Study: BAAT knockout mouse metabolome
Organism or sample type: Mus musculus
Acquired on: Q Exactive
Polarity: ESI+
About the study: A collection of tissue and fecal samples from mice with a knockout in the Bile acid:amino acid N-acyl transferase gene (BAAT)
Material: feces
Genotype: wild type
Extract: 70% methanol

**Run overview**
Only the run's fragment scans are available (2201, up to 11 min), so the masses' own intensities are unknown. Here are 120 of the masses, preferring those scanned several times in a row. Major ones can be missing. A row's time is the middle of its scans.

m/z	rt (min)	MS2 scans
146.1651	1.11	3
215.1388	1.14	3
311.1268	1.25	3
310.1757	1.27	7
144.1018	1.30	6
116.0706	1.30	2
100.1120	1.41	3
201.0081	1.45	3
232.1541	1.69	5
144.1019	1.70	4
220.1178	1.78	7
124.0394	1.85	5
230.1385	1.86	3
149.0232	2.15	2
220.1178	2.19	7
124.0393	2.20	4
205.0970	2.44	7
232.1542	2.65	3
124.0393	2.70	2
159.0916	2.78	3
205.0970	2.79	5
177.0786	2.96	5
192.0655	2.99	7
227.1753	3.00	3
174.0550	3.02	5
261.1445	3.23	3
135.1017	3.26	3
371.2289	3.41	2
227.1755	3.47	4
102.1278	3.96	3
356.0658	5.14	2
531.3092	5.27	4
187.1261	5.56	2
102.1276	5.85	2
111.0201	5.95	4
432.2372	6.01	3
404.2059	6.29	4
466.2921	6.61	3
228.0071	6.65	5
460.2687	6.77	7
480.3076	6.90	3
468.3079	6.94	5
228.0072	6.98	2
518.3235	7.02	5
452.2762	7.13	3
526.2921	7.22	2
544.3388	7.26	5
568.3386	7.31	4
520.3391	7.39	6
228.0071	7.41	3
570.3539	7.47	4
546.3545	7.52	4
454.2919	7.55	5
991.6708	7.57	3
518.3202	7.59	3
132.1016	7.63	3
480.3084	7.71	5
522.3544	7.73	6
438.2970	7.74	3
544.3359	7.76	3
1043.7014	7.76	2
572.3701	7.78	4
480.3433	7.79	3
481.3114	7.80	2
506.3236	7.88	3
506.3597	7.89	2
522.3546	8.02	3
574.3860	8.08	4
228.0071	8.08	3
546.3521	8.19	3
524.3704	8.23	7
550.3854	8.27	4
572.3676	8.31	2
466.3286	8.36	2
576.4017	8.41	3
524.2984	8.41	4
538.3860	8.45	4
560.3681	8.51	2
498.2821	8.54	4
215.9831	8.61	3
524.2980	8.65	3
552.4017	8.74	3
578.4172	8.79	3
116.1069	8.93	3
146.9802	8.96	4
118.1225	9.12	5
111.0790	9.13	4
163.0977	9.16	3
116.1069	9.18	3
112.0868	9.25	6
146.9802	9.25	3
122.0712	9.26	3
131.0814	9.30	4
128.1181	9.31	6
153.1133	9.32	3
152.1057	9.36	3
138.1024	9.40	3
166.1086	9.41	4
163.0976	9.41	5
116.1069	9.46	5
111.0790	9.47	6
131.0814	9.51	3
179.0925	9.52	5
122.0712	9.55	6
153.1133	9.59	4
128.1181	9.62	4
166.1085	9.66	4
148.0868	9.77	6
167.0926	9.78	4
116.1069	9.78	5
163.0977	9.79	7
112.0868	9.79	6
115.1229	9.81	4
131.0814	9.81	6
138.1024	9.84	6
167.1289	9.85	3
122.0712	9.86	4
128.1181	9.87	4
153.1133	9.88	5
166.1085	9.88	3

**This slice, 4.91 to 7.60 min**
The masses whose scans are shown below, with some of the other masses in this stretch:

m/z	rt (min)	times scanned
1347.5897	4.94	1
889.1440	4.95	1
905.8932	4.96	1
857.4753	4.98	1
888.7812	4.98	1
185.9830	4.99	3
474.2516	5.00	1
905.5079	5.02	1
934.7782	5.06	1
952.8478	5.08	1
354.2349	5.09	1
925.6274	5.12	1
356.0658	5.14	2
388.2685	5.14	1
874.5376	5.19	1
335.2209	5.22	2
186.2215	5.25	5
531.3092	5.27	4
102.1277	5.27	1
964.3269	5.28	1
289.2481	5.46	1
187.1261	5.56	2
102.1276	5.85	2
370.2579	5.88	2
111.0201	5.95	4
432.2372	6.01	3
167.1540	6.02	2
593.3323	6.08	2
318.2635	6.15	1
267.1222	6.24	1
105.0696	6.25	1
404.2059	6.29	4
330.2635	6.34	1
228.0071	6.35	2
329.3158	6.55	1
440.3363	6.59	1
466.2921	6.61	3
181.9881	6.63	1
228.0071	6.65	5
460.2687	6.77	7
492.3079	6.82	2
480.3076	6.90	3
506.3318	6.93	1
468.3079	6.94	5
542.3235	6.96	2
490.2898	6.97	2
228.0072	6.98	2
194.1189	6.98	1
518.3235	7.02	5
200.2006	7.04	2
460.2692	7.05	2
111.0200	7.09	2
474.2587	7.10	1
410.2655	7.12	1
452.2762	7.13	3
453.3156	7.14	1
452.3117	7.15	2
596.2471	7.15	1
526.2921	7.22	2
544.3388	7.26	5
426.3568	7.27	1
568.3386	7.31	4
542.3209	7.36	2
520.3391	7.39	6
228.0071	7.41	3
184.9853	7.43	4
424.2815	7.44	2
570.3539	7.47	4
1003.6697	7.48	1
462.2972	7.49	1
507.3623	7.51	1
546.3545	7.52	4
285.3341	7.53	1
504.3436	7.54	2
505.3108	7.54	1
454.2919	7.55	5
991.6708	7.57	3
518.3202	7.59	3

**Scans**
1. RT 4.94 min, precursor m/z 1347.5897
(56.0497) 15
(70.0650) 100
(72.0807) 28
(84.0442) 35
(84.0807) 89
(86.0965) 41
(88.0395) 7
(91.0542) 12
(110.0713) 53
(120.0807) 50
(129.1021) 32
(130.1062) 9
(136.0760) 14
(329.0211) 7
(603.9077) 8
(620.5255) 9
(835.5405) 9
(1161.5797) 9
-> Low-mass fragments fit 136.0760 C8H10NO+, 129.1021 C6H13N2O+, 120.0807 C8H10N+, 110.0713 C5H8N3+, 91.0542 C7H7+, 88.0395 C3H6NO2+, 86.0965 C5H12N+, 84.0807 C5H10N+, 84.0442 C4H6NO+, 72.0807 C4H10N+, 70.0650 C4H8N+, 56.0497 C3H6N+.

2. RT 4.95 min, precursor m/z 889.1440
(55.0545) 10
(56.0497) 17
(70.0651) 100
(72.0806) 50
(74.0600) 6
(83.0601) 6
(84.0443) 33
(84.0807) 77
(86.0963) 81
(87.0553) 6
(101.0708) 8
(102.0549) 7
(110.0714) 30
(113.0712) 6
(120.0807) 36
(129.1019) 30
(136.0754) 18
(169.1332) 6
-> Low-mass fragments fit 169.1332 C9H17N2O+, 136.0754 C8H10NO+, 129.1019 C6H13N2O+, 120.0807 C8H10N+, 113.0712 C5H9N2O+, 110.0714 C5H8N3+, 102.0549 C4H8NO2+, 101.0708 C4H9N2O+, 87.0553 C3H7N2O+, 86.0963 C5H12N+, 84.0807 C5H10N+, 84.0443 C4H6NO+, 83.0601 C4H7N2+, 74.0600 C3H8NO+, 72.0806 C4H10N+, 70.0651 C4H8N+, 56.0497 C3H6N+, 55.0545 C4H7+.

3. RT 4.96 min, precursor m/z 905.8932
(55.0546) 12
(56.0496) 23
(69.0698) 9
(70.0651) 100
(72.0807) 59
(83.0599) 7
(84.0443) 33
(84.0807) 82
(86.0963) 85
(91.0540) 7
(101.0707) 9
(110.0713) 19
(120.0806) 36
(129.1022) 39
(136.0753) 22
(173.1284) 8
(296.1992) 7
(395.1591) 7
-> Low-mass fragments fit 173.1284 C8H17N2O2+, 136.0753 C8H10NO+, 129.1022 C6H13N2O+, 120.0806 C8H10N+, 110.0713 C5H8N3+, 101.0707 C4H9N2O+, 91.0540 C7H7+, 86.0963 C5H12N+, 84.0807 C5H10N+, 84.0443 C4H6NO+, 83.0599 C4H7N2+, 72.0807 C4H10N+, 70.0651 C4H8N+, 69.0698 C5H9+, 56.0496 C3H6N+, 55.0546 C4H7+.

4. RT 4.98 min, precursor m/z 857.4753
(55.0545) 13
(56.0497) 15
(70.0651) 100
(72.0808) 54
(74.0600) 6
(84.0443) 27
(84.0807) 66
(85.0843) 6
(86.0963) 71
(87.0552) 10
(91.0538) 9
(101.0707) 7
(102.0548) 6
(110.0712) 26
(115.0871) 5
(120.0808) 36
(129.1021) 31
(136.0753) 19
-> Low-mass fragments fit 136.0753 C8H10NO+, 129.1021 C6H13N2O+, 120.0808 C8H10N+, 110.0712 C5H8N3+, 102.0548 C4H8NO2+, 101.0707 C4H9N2O+, 91.0538 C7H7+, 87.0552 C3H7N2O+, 86.0963 C5H12N+, 84.0807 C5H10N+, 84.0443 C4H6NO+, 74.0600 C3H8NO+, 72.0808 C4H10N+, 70.0651 C4H8N+, 56.0497 C3H6N+, 55.0545 C4H7+.

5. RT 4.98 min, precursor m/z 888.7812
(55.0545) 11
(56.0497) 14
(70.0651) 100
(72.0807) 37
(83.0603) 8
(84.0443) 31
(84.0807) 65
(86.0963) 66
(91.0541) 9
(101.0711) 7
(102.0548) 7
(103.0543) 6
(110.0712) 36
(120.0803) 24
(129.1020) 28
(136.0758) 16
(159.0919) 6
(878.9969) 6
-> Low-mass fragments fit 159.0919 C10H11N2+, 136.0758 C8H10NO+, 129.1020 C6H13N2O+, 120.0803 C8H10N+, 110.0712 C5H8N3+, 103.0543 C8H7+, 102.0548 C4H8NO2+, 101.0711 C4H9N2O+, 91.0541 C7H7+, 86.0963 C5H12N+, 84.0807 C5H10N+, 84.0443 C4H6NO+, 83.0603 C4H7N2+, 72.0807 C4H10N+, 70.0651 C4H8N+, 56.0497 C3H6N+, 55.0545 C4H7+.

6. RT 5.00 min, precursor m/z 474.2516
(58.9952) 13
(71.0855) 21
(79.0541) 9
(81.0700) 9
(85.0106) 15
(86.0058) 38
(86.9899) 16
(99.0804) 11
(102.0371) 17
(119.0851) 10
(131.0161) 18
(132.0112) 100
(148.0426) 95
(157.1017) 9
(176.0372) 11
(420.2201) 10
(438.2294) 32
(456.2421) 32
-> C23H40NO7S+; most likely C23H39NO7S as [M+H]+. No structure assigned. Confidence 0.85.
Peak assignments:
  58.9952 C2H3S+
  71.0855 C5H11+
  79.0541 C6H7+
  81.0700 C6H9+
  85.0106 C4H5S+
  86.0058 C3H4NS+
  86.9899 C3H3OS+
  99.0804 C6H11O+
  102.0371 C4H8NS+
  119.0851 C9H11+
  131.0161 C5H7O2S+
  132.0112 C4H6NO2S+
  148.0426 C5H10NO2S+
  157.1017 C12H13+
  176.0372 C6H10NO3S+
  420.2201 C23H34NO4S+ (loss of 3 H2O)
  438.2294 C23H36NO5S+ (loss of 2 H2O)
  456.2421 C23H38NO6S+ (loss of H2O)

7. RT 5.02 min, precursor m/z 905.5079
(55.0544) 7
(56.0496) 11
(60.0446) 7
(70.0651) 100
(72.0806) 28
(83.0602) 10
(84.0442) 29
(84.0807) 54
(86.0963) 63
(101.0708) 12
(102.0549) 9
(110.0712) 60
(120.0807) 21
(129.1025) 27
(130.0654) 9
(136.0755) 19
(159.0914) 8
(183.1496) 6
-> Low-mass fragments fit 159.0914 C10H11N2+, 136.0755 C8H10NO+, 130.0654 C9H8N+, 129.1025 C6H13N2O+, 120.0807 C8H10N+, 110.0712 C5H8N3+, 102.0549 C4H8NO2+, 101.0708 C4H9N2O+, 86.0963 C5H12N+, 84.0807 C5H10N+, 84.0442 C4H6NO+, 83.0602 C4H7N2+, 72.0806 C4H10N+, 70.0651 C4H8N+, 60.0446 C2H6NO+, 56.0496 C3H6N+, 55.0544 C4H7+.

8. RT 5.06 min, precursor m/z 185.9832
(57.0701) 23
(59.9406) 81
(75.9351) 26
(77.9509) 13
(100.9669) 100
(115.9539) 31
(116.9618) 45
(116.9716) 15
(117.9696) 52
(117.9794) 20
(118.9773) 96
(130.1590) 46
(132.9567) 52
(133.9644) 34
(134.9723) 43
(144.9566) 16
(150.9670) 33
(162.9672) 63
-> Reads as inorganic or metal-containing ion. Confidence 0.80.

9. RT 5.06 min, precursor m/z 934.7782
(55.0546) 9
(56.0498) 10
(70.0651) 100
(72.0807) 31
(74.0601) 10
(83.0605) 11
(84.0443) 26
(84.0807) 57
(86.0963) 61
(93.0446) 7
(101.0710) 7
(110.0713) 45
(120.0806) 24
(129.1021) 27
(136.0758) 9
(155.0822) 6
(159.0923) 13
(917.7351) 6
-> Low-mass fragments fit 136.0758 C8H10NO+, 129.1021 C6H13N2O+, 120.0806 C8H10N+, 110.0713 C5H8N3+, 101.0710 C4H9N2O+, 93.0446 C5H5N2+, 86.0963 C5H12N+, 84.0807 C5H10N+, 84.0443 C4H6NO+, 83.0605 C4H7N2+, 74.0601 C3H8NO+, 72.0807 C4H10N+, 70.0651 C4H8N+, 56.0498 C3H6N+, 55.0546 C4H7+.

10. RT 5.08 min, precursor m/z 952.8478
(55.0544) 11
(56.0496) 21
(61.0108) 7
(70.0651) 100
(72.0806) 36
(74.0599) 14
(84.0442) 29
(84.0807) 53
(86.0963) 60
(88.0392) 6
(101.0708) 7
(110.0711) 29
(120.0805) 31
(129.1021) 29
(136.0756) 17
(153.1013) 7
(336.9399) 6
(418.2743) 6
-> Low-mass fragments fit 136.0756 C8H10NO+, 129.1021 C6H13N2O+, 120.0805 C8H10N+, 110.0711 C5H8N3+, 101.0708 C4H9N2O+, 88.0392 C3H6NO2+, 86.0963 C5H12N+, 84.0807 C5H10N+, 84.0442 C4H6NO+, 74.0599 C3H8NO+, 72.0806 C4H10N+, 70.0651 C4H8N+, 56.0496 C3H6N+, 55.0544 C4H7+.

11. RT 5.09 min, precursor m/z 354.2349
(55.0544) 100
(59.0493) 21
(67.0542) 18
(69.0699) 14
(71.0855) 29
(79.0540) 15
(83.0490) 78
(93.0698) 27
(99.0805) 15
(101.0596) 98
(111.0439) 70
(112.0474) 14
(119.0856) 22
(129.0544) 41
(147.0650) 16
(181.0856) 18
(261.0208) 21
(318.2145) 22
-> Precursor loses 2 H2O to 318.2145. Low-mass fragments fit 147.0650 C6H11O4+, 129.0544 C6H9O3+, 119.0856 C9H11+, 111.0439 C6H7O2+, 101.0596 C5H9O2+, 99.0805 C6H11O+, 93.0698 C7H9+, 83.0490 C5H7O+, 79.0540 C6H7+, 71.0855 C5H11+, 69.0699 C5H9+, 67.0542 C5H7+, 59.0493 C3H7O+, 55.0544 C4H7+.

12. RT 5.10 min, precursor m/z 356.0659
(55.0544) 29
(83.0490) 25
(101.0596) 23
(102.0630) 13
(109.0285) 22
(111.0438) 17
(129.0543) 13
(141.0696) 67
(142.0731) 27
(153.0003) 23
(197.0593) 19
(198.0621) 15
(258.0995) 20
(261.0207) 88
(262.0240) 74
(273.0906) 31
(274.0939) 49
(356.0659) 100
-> Low-mass fragments fit 141.0696 C11H9+, 129.0543 C6H9O3+, 111.0438 C6H7O2+, 109.0285 C6H5O2+, 101.0596 C5H9O2+, 83.0490 C5H7O+, 55.0544 C4H7+.

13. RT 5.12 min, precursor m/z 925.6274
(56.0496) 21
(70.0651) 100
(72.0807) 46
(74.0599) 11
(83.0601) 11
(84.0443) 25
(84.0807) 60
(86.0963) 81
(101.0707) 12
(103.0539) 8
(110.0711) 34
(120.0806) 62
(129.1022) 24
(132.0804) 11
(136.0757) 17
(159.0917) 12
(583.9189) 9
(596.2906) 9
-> Low-mass fragments fit 159.0917 C10H11N2+, 136.0757 C8H10NO+, 132.0804 C9H10N+, 129.1022 C6H13N2O+, 120.0806 C8H10N+, 110.0711 C5H8N3+, 103.0539 C8H7+, 101.0707 C4H9N2O+, 86.0963 C5H12N+, 84.0807 C5H10N+, 84.0443 C4H6NO+, 83.0601 C4H7N2+, 74.0599 C3H8NO+, 72.0807 C4H10N+, 70.0651 C4H8N+, 56.0496 C3H6N+.

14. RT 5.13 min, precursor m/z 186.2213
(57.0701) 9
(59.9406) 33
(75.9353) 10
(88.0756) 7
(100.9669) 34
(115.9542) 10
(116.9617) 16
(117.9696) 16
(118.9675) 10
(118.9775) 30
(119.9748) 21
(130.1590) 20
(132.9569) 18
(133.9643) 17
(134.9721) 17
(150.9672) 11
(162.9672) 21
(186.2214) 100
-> The ion is C12H28N+. Much of the strong signal is not assigned to this ion.

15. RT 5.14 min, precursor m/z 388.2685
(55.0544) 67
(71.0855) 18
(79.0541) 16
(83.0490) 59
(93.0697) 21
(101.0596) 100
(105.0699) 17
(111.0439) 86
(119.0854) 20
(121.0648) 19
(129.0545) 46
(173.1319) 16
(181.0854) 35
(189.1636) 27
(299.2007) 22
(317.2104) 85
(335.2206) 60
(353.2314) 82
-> [M+NH4]+ of C20H34O6; best candidate, uncertain: 6-keto-PGF1a, CCCCCC(O)C=CC1C(O)CC(O)C1CC(=O)CCCCC(=O)O. Confidence 0.61.
Peak assignments:
  55.0544 C4H7+
  71.0855 C5H11+
  79.0541 C6H7+
  83.0490 C5H7O+
  93.0697 C7H9+
  101.0596 C5H9O2+
  105.0699 C8H9+
  111.0439 C6H7O2+
  119.0854 C9H11+
  121.0648 C8H9O+
  129.0545 C6H9O3+
  173.1319 C13H17+
  181.0854 C10H13O3+
  189.1636 C14H21+
  299.2007 C20H27O2+
  317.2104 C20H29O3+
  335.2206 C20H31O4+ (loss of 2 H2O + NH3)
  353.2314 C20H33O5+ (loss of H2O + NH3)
Structure candidates for C20H34O6 [M+NH4]+, most likely first:
  6-keto-PGF1a, CCCCCC(O)C=CC1C(O)CC(O)C1CC(=O)CCCCC(=O)O: 0.61
  CCCCCC(O)C=CC1C(O)CC2OC(C(O)CCCC(=O)O)CC21: 0.05
  CCCCCC=CCC(O)C=CC(O)C1CC(O)C(CCCC(=O)O)O1: 0.04
  none of these: 0.30

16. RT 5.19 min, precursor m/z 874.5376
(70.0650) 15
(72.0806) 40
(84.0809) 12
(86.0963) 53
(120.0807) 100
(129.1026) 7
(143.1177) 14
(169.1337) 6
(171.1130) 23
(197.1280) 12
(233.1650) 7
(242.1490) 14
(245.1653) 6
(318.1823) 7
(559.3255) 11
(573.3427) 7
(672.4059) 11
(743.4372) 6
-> Low-mass fragments fit 171.1130 C8H15N2O2+, 169.1337 C9H17N2O+, 143.1177 C7H15N2O+, 129.1026 C6H13N2O+, 120.0807 C8H10N+, 86.0963 C5H12N+, 84.0809 C5H10N+, 72.0806 C4H10N+, 70.0650 C4H8N+.

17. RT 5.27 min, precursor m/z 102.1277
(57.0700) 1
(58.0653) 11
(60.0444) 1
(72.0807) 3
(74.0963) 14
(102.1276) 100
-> Likely Triethylamine, CCN(CC)CC (C6H15N, [M+H]+). Confidence 0.78.
Peak assignments:
  57.0700 C4H9+ (loss of C2H7N)
  58.0653 C3H8N+ (loss of C3H8)
  72.0807 C4H10N+ (loss of C2H6)
  74.0963 C4H12N+ (loss of C2H4)
  102.1276 C6H16N+ (precursor)
Structure candidates for C6H15N [M+H]+, most likely first:
  Triethylamine, CCN(CC)CC: 0.78
  none of these: 0.22

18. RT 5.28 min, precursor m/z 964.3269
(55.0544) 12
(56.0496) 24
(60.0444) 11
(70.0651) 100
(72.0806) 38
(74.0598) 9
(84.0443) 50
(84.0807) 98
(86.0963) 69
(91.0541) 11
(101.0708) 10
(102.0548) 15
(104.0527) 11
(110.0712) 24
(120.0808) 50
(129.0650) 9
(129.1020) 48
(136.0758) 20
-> Low-mass fragments fit 136.0758 C8H10NO+, 129.1020 C6H13N2O+, 120.0808 C8H10N+, 110.0712 C5H8N3+, 102.0548 C4H8NO2+, 101.0708 C4H9N2O+, 91.0541 C7H7+, 86.0963 C5H12N+, 84.0807 C5H10N+, 84.0443 C4H6NO+, 74.0598 C3H8NO+, 72.0806 C4H10N+, 70.0651 C4H8N+, 60.0444 C2H6NO+, 56.0496 C3H6N+, 55.0544 C4H7+.

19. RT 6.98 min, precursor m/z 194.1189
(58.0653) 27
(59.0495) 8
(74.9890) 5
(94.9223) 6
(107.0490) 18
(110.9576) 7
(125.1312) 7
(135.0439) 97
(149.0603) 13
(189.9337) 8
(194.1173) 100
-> Precursor loses C2H7N to 149.0603. Low-mass fragments fit 107.0490 C7H7O+, 59.0495 C3H7O+, 58.0653 C3H8N+.

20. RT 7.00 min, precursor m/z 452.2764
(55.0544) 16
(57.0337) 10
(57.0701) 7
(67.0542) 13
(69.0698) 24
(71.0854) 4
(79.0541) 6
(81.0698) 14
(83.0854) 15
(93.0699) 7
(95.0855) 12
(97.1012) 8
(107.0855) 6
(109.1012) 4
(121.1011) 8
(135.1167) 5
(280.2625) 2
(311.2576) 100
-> LPE 16:1, C21H42NO7P, [M+H]+; lysophosphatidylethanolamine by its class-specific fragments. The chain is known only by its carbons and double bonds.
Peak assignments:
  55.0544 C4H7+
  57.0337 C3H5O+
  57.0701 C4H9+
  67.0542 C5H7+
  69.0698 C5H9+
  79.0541 C6H7+
  81.0698 C6H9+
  83.0854 C6H11+
  93.0699 C7H9+
  95.0855 C7H11+
  97.1012 C7H13+
  107.0855 C8H11+
  109.1012 C8H13+
  121.1011 C9H13+
  135.1167 C10H15+
  311.2576 C19H35O3+ (loss of C2H8NO4P)

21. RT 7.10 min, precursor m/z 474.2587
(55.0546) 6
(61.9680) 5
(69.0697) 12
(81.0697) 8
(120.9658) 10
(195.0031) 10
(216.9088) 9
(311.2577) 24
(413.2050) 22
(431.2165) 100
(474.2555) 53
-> Comes out with scan 20, and the two masses fit one molecule, C21H42NO7P, as [M+H]+ there and [M+Na]+ here. That would make the ion C21H42NNaO7P+.
Peak assignments:
  55.0546 C4H7+
  69.0697 C5H9+
  81.0697 C6H9+
  195.0031 C3H9NaO6P+
  311.2577 C19H35O3+ (loss of C2H7NNaO4P)
  413.2050 C19H35NaO6P+ (loss of C2H7NO)
  431.2165 C19H37NaO7P+ (loss of C2H5N)
  474.2555 C21H42NNaO7P+ (precursor)

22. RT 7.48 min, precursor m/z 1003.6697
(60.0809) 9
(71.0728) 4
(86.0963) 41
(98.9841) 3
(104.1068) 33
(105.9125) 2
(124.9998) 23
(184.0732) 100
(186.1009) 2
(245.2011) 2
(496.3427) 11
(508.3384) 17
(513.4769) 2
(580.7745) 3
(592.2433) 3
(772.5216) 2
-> Low-mass fragments fit 104.1068 C5H14NO+, 86.0963 C5H12N+, 60.0809 C3H10N+.

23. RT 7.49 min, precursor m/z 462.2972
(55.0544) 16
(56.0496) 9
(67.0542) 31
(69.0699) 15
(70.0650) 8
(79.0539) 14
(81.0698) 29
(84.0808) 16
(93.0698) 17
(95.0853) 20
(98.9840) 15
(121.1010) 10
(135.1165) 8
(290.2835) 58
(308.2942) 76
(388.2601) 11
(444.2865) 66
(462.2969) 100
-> Likely the lipid LPE O-18:3 (C23H44NO6P, [M+H]+). Confidence 0.84.
Peak assignments:
  55.0544 C4H7+
  56.0496 C3H6N+
  67.0542 C5H7+
  69.0699 C5H9+
  70.0650 C4H8N+
  79.0539 C6H7+
  81.0698 C6H9+
  84.0808 C5H10N+
  93.0698 C7H9+
  95.0853 C7H11+
  98.9840 H4O4P+
  121.1010 C9H13+
  135.1165 C10H15+
  290.2835 C20H36N+ (loss of C3H9O6P)
  308.2942 C20H38NO+ (loss of C3H7O5P)
  388.2601 C20H39NO4P+ (loss of C3H6O2)
  444.2865 C23H43NO5P+ (loss of H2O)
  462.2969 C23H45NO6P+ (precursor)

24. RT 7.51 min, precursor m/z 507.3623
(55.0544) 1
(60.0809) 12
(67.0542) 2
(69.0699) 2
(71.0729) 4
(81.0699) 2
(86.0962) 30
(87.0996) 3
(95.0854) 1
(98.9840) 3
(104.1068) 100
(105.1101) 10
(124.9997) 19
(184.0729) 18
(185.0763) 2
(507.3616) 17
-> Low-mass fragments fit 104.1068 C5H14NO+, 86.0962 C5H12N+, 60.0809 C3H10N+.

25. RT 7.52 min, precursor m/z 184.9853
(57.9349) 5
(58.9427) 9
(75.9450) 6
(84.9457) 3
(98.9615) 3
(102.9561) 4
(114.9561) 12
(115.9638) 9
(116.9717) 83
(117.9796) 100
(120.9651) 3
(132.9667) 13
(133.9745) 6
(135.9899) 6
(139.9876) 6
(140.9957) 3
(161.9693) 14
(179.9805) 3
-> Reads as inorganic or metal-containing ion. Confidence 0.80.

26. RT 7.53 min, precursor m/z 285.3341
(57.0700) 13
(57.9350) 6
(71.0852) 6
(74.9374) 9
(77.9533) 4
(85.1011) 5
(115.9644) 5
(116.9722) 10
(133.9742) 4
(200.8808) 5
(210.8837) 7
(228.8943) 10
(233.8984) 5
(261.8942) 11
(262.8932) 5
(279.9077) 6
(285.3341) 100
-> The ion is C19H42N+. The selected precursor is its M+1 isotope peak.

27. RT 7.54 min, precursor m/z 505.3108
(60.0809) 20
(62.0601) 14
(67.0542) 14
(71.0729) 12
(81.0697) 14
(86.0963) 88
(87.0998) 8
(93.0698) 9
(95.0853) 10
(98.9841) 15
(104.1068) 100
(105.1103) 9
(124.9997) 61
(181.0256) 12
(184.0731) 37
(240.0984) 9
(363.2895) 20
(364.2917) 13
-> Ion formula probably C25H47NO7P+. The selected precursor is its M+1 isotope peak. Confidence 0.87.

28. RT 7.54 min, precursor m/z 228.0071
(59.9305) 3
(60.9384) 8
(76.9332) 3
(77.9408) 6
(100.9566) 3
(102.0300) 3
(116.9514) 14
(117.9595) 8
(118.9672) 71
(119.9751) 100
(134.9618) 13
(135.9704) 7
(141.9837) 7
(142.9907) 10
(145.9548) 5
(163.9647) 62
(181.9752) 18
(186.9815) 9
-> Reads as inorganic or metal-containing ion. Confidence 0.80.

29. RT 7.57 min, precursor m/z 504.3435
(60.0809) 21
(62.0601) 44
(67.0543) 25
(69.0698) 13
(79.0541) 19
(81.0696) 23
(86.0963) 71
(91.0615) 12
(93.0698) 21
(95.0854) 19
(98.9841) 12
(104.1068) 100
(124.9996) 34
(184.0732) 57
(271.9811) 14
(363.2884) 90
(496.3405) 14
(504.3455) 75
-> A weak lead: LPC O-18:3, C26H50NO6P, [M+H]+. Confidence 0.61.
Peak assignments:
  60.0809 C3H10N+
  62.0601 C2H8NO+
  67.0543 C5H7+
  69.0698 C5H9+
  79.0541 C6H7+
  81.0696 C6H9+
  86.0963 C5H12N+
  93.0698 C7H9+
  95.0854 C7H11+
  98.9841 H4O4P+
  104.1068 C5H14NO+
  124.9996 C2H6O4P+
  184.0732 C5H15NO4P+
  363.2884 C23H39O3+
  504.3455 C26H51NO6P+ (precursor)

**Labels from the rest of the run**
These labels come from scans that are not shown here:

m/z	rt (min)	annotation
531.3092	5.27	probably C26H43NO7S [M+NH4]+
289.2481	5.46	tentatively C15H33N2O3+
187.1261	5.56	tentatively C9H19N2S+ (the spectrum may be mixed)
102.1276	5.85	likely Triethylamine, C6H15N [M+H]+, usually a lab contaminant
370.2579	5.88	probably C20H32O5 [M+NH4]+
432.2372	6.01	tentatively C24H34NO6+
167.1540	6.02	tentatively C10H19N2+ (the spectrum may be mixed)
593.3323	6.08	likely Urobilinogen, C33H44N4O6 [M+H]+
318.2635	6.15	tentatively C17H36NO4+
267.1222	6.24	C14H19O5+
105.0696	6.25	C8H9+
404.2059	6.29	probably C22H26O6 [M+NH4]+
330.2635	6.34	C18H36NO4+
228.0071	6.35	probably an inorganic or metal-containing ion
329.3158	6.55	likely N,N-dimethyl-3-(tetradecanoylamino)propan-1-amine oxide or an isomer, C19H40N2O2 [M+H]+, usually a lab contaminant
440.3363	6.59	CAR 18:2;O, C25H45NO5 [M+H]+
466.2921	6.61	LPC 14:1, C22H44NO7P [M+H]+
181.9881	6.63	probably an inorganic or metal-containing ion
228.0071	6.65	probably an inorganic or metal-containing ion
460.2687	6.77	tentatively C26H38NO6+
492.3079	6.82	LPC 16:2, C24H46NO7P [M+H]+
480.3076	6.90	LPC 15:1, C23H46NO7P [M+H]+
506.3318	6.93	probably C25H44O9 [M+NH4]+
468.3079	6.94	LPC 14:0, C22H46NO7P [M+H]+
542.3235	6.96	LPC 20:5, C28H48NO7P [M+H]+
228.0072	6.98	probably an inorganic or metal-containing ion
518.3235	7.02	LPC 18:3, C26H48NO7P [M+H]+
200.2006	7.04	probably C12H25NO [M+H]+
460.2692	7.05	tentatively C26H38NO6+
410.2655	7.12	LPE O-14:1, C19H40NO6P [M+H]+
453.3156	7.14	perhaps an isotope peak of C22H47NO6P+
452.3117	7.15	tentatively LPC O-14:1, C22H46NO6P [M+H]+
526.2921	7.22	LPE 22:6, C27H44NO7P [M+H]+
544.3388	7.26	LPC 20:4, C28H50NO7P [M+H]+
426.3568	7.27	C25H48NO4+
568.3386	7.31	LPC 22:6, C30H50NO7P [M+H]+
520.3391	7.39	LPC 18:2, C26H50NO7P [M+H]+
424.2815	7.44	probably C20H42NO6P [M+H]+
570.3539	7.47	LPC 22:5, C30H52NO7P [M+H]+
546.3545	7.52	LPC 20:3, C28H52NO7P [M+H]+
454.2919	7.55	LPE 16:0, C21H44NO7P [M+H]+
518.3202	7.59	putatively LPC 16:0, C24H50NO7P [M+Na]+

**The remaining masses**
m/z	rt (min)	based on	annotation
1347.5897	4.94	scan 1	unlabelled
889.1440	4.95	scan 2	unlabelled
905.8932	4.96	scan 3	unlabelled
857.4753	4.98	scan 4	unlabelled
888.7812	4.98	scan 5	unlabelled
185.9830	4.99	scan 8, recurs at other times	probably an inorganic or metal-containing ion (perhaps background, or a peak's tail)
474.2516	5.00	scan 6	probably C23H39NO7S [M+H]+
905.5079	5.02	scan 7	unlabelled
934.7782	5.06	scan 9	unlabelled
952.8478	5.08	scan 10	unlabelled
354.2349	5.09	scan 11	unlabelled
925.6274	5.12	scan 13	unlabelled
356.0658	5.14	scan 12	unlabelled
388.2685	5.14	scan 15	tentatively 6-keto-PGF1a, C20H34O6 [M+NH4]+
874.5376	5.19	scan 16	unlabelled
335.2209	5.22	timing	probably [M+H-2H2O]+ of the molecule that gives 388.2685 (tentatively 6-keto-PGF1a)
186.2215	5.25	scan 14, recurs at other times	probably C12H28N+ (the spectrum may be mixed) (perhaps background, or a peak's tail)
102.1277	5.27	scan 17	likely Triethylamine, C6H15N [M+H]+, usually a lab contaminant
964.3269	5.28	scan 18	unlabelled
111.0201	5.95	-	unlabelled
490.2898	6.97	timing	probably [M+Na]+ of the molecule that gives 468.3079 (LPC 14:0)
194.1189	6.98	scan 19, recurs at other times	unlabelled (perhaps background, or a peak's tail)
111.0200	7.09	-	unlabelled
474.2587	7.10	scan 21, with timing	probably [M+Na]+ of the molecule that gives 452.2762 (LPE 16:1)
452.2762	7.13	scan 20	LPE 16:1, C21H42NO7P [M+H]+
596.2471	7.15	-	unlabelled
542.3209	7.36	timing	probably [M+Na]+ of the molecule that gives 520.3391 (LPC 18:2)
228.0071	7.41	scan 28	probably an inorganic or metal-containing ion
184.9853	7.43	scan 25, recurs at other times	probably an inorganic or metal-containing ion (perhaps background, or a peak's tail)
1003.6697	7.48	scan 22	unlabelled
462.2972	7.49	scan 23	likely LPE O-18:3, C23H44NO6P [M+H]+
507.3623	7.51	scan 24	unlabelled
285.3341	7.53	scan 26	perhaps an isotope peak of C19H42N+
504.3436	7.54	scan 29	tentatively LPC O-18:3, C26H50NO6P [M+H]+
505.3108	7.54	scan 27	perhaps an isotope peak of C25H47NO7P+
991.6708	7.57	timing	probably [2M+H]+ of the molecule that gives 518.3202 (putatively LPC 16:0)

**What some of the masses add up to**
- At 5.14 min, 2 masses probably come from one molecule, tentatively 6-keto-PGF1a (C20H34O6): 388.2685 [M+NH4]+ and 335.2209 [M+H-2H2O]+.
- At 6.94 min, 2 masses probably come from one molecule, LPC 14:0 (C22H46NO7P): 468.3079 [M+H]+ and 490.2898 [M+Na]+.
- At 7.13 min, 2 masses probably come from one molecule, LPE 16:1 (C21H42NO7P): 452.2762 [M+H]+ and 474.2587 [M+Na]+.
- At 7.39 min, 2 masses probably come from one molecule, LPC 18:2 (C26H50NO7P): 520.3391 [M+H]+ and 542.3209 [M+Na]+.
- At 7.59 min, 2 masses probably come from one molecule, putatively LPC 16:0 (C24H50NO7P): 518.3202 [M+Na]+ and 991.6708 [2M+H]+.